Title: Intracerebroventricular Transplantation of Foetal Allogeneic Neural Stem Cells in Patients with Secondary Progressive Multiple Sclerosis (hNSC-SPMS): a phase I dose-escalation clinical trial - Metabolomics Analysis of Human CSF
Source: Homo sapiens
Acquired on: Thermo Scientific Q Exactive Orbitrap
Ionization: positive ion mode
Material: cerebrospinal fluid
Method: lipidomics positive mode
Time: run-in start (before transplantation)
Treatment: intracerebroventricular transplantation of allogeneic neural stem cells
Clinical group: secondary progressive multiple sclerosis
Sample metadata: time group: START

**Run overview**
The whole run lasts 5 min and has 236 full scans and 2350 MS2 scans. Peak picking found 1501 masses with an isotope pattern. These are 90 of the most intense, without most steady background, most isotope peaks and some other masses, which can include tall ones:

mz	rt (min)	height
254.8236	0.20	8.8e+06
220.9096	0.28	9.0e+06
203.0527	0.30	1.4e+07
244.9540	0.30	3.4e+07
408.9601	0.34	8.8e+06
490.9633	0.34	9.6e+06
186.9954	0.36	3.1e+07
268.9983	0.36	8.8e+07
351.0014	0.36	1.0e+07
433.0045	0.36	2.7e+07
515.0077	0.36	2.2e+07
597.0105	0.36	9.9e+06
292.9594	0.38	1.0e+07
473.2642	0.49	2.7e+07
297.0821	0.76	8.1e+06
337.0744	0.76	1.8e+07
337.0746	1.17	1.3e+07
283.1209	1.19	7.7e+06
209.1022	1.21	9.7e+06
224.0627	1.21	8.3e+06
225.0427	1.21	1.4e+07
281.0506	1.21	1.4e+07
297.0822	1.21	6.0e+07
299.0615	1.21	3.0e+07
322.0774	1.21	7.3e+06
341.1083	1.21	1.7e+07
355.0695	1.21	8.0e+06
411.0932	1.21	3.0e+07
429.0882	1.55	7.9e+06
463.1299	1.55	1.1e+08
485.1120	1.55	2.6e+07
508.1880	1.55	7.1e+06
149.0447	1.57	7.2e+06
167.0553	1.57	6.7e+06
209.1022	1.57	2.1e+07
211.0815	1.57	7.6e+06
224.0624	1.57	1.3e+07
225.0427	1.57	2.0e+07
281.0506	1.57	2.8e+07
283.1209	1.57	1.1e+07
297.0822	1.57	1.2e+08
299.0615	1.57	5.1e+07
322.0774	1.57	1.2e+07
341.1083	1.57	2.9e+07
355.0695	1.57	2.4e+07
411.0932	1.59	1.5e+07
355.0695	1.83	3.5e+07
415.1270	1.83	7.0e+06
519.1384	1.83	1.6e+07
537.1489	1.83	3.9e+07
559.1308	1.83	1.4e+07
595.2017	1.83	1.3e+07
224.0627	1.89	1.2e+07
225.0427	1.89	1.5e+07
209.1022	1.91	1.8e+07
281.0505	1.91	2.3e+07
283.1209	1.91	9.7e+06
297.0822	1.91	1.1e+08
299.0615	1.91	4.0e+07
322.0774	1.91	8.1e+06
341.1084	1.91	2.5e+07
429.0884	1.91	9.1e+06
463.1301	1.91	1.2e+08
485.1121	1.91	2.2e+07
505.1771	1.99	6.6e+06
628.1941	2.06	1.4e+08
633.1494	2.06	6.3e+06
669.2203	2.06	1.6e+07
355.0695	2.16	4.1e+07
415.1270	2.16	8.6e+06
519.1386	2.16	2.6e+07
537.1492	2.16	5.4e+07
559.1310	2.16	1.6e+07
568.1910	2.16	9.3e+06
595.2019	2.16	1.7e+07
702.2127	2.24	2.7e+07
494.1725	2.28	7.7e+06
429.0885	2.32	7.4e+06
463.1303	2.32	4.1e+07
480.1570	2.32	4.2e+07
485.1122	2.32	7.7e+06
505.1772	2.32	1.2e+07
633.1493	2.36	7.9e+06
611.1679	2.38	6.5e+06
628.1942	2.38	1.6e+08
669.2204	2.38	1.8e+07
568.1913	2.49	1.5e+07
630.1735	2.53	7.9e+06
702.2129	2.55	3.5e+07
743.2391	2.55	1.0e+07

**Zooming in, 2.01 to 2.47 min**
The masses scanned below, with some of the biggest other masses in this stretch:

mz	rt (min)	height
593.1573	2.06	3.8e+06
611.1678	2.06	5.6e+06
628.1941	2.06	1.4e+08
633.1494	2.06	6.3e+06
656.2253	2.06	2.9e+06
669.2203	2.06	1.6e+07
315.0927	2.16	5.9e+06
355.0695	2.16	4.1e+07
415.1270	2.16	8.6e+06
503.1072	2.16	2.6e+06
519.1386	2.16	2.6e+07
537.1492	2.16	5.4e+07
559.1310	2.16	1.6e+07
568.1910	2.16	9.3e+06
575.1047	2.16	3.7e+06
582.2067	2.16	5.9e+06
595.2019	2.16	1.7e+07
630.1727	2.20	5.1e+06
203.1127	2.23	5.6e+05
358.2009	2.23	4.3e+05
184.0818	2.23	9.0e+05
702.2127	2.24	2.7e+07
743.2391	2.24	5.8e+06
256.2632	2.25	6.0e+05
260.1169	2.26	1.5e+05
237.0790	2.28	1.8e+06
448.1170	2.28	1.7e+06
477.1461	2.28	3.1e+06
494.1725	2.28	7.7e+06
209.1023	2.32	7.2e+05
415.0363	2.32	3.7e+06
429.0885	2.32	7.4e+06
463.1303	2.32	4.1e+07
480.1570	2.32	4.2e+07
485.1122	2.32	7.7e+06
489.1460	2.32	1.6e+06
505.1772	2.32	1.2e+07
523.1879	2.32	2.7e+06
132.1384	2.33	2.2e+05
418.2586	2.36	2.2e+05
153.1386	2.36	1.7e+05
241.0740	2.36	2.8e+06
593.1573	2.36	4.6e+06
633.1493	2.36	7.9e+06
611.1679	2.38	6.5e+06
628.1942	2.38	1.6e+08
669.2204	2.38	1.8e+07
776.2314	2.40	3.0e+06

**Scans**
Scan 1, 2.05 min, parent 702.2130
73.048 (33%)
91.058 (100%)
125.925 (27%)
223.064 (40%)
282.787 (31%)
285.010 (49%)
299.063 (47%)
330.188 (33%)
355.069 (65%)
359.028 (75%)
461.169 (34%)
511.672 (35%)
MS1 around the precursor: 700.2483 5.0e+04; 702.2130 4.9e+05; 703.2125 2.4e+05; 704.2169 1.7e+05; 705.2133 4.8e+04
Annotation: Likely siloxane background ion. This scan alone may not settle the call. (p = 0.93)

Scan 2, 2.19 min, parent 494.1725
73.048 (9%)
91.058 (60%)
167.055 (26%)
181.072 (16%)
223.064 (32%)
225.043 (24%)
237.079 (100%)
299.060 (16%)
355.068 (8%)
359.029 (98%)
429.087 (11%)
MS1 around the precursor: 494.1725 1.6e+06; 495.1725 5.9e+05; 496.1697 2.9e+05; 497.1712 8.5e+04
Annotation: Likely siloxane background ion. (p = 0.95)

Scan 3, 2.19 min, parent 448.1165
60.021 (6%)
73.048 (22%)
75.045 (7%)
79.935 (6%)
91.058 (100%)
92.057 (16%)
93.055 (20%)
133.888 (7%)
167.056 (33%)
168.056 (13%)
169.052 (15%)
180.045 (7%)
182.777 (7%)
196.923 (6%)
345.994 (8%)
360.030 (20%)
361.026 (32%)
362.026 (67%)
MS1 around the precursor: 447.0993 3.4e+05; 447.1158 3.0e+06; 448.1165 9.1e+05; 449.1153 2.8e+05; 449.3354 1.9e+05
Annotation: Likely metal adduct ion. (p = 0.54)

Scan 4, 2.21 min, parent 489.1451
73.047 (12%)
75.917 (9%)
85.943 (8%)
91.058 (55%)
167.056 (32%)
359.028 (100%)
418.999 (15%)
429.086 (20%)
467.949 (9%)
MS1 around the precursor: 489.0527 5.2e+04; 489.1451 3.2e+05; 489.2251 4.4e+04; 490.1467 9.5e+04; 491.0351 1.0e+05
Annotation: Likely siloxane background ion. (p = 0.95)

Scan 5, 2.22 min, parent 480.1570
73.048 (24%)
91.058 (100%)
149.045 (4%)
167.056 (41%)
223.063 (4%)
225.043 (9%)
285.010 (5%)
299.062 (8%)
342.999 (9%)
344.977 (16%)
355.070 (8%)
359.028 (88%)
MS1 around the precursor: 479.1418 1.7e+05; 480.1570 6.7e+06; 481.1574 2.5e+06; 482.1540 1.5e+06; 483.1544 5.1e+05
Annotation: Likely siloxane background ion. (p = 0.95)

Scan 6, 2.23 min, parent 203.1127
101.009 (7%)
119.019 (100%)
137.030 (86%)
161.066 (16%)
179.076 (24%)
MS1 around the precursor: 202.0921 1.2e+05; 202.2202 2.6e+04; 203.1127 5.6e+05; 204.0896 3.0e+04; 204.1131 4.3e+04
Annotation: Probably not a sample metabolite as such: magnesium adduct ion, MgC8H19O4+. (p = 0.80)

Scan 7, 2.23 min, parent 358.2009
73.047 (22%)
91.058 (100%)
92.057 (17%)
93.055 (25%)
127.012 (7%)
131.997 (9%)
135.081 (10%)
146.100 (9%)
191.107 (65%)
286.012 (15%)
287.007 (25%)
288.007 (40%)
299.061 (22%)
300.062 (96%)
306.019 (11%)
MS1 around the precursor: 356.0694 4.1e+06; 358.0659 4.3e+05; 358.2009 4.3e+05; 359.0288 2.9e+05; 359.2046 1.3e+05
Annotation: The ion is C21H28NO4+. Some main peaks are unassigned, so the spectrum may be mixed. The spectrum may be mixed.

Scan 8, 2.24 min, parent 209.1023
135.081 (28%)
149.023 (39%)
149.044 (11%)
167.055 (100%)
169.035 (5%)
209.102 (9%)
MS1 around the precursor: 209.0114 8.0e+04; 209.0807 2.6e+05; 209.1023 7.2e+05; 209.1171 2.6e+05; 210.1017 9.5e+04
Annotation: Best ion formula, uncertain: C8H17O6+. (p = 0.56) The spectrum may be mixed.
Ranked candidates for C8H16O6 [M+H]+:
- propan-2-yl (2S,3R,4R)-2,3,4,5-tetrahydroxypentanoate, CC(C)OC(=O)C(O)C(O)C(O)CO: 19%
- none of these: 81%
Peak assignments:
- 149.044: C5H9O5+ (C3H8O lost)
- 167.055: C5H11O6+ (C3H6 lost)
- 209.102: precursor

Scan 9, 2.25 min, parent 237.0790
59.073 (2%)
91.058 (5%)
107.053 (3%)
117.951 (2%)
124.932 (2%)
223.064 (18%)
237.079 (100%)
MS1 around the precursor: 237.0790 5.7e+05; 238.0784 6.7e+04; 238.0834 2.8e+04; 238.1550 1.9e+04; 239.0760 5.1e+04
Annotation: Likely siloxane background ion. (p = 0.95)

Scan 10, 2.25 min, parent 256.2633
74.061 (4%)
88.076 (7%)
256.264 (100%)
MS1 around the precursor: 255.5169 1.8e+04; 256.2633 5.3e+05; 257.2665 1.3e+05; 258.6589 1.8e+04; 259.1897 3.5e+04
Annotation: The ion is C16H34NO+. This scan alone may not settle the call. (p = 0.90).
Peak assignments:
- 74.061: C3H8NO+
- 88.076: C4H10NO+
- 256.264: precursor

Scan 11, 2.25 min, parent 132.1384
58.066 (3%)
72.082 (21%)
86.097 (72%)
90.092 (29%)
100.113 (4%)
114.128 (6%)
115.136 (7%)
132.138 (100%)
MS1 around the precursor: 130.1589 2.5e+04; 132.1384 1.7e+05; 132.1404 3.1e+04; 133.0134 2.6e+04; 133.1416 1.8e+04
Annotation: C7H18NO+; most likely C7H17NO as [M+H]+. No structure assigned. (p = 0.79). Likely class: Organonitrogen compounds.
Ranked candidates for C7H17NO [M+H]+:
- N-methyl-N-propylpropan-1-amine oxide, CCC[N+](C)([O-])CCC (in silico): 13%
- none of these: 87%
Peak assignments:
- 58.066: C3H8N+ (C4H10O lost)
- 72.082: C4H10N+ (C3H8O lost)
- 86.097: C5H12N+ (C2H6O lost)
- 90.092: C4H12NO+ (C3H6 lost)
- 100.113: C6H14N+ (CH4O lost)
- 114.128: C7H16N+ (H2O lost)
- 132.138: precursor

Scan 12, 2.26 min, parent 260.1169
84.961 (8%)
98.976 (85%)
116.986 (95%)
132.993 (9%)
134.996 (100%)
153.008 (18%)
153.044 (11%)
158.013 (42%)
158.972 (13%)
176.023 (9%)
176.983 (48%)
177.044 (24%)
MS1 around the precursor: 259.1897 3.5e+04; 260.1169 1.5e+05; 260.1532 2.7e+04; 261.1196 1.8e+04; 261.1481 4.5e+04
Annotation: Probably not a sample metabolite as such: calcium adduct ion, CaC10H22NO4+. (p = 0.93)

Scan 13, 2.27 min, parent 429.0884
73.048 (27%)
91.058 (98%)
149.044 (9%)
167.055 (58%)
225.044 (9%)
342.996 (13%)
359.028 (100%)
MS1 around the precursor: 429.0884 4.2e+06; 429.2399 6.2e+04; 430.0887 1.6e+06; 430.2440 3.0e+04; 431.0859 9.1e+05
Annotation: Likely siloxane background ion. (p = 0.95)

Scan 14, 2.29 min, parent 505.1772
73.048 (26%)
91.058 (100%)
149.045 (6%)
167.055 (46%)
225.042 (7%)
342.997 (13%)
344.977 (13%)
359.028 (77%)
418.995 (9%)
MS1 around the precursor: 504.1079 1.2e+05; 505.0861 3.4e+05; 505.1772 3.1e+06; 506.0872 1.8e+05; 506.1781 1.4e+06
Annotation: Likely siloxane background ion. (p = 0.95)

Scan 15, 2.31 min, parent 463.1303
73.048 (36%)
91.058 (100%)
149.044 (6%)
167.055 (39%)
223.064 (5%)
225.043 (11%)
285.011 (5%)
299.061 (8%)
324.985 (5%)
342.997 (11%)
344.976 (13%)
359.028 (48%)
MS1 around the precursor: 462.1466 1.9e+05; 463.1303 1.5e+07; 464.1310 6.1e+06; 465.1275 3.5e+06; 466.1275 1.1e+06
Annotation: Likely siloxane background ion. (p = 0.90)

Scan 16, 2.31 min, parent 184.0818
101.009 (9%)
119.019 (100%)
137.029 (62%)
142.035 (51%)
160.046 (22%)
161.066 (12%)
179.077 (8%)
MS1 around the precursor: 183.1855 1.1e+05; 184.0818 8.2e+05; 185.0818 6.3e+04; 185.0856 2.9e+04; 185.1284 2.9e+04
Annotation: Probably not a sample metabolite as such: magnesium adduct ion, MgC7H14NO3+. (p = 0.67)

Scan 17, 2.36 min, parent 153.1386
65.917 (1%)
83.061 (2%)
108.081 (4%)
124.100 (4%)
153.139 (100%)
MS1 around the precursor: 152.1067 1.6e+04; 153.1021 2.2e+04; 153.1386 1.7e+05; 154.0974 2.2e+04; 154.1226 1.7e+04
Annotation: The ion is C9H17N2+. (p = 0.99).
Peak assignments:
- 83.061: C4H7N2+ (C5H10 lost)
- 108.081: C7H10N+ (C2H7N lost)
- 153.139: precursor

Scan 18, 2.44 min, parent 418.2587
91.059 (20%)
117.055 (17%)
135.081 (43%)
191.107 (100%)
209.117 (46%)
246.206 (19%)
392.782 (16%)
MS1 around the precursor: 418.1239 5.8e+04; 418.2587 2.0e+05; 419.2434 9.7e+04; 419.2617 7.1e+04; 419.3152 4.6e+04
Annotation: C24H36NO5+; most likely C24H32O5 as [M+NH4]+. No structure assigned. (p = 0.96). Likely class: Benzene and substituted derivatives.
Ranked candidates for C24H32O5 [M+NH4]+:
- CCCOCC(O)COc1ccc(C(C)(C)c2ccc(OCC3CO3)cc2)cc1: 27%
- CC(C)OCC(O)COc1ccc(C(C)(C)c2ccc(OCC3CO3)cc2)cc1 (in silico): 16%
- none of these: 57%
Peak assignments:
- 117.055: C5H9O3+
- 135.081: C9H11O+
- 191.107: C12H15O2+
- 209.117: C12H17O3+
- 246.206: C13H28NO3+

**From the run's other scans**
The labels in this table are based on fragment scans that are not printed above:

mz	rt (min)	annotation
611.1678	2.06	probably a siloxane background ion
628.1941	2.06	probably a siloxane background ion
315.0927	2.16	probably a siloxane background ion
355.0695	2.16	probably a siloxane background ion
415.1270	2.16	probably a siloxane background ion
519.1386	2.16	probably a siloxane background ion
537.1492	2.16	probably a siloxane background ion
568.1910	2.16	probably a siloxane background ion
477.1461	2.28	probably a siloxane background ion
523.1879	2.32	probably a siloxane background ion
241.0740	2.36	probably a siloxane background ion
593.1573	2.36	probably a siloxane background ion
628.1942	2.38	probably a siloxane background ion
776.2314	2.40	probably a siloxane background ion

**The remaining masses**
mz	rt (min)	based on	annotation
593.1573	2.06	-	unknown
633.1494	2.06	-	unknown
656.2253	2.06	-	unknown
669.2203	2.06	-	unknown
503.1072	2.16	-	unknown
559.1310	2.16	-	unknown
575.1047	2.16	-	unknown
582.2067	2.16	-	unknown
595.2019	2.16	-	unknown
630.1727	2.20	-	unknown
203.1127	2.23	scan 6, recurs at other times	probably a magnesium adduct ion (perhaps background, or a peak's tail)
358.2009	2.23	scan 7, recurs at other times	probably C21H28NO4+ (the spectrum may be mixed) (perhaps background, or a peak's tail)
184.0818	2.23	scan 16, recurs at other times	probably a magnesium adduct ion (perhaps background, or a peak's tail)
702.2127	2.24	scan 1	probably a siloxane background ion
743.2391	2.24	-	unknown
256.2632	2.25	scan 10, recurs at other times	probably C16H34NO+ (perhaps background, or a peak's tail)
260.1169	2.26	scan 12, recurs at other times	probably a calcium adduct ion (perhaps background, or a peak's tail)
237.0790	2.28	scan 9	probably a siloxane background ion
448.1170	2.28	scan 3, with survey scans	probably an isotope peak of 445.1197
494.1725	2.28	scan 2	probably a siloxane background ion
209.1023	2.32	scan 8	tentatively C8H17O6+ (the spectrum may be mixed)
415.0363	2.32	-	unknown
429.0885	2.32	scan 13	probably a siloxane background ion
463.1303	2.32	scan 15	probably a siloxane background ion
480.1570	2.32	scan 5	probably a siloxane background ion
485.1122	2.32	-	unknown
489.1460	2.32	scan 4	probably a siloxane background ion
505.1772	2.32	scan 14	probably a siloxane background ion
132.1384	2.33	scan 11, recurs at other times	probably C7H17NO [M+H]+ (perhaps background, or a peak's tail)
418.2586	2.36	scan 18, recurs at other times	probably C24H32O5 [M+NH4]+ (perhaps background, or a peak's tail)
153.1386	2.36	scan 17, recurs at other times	C9H17N2+ (perhaps background, or a peak's tail)
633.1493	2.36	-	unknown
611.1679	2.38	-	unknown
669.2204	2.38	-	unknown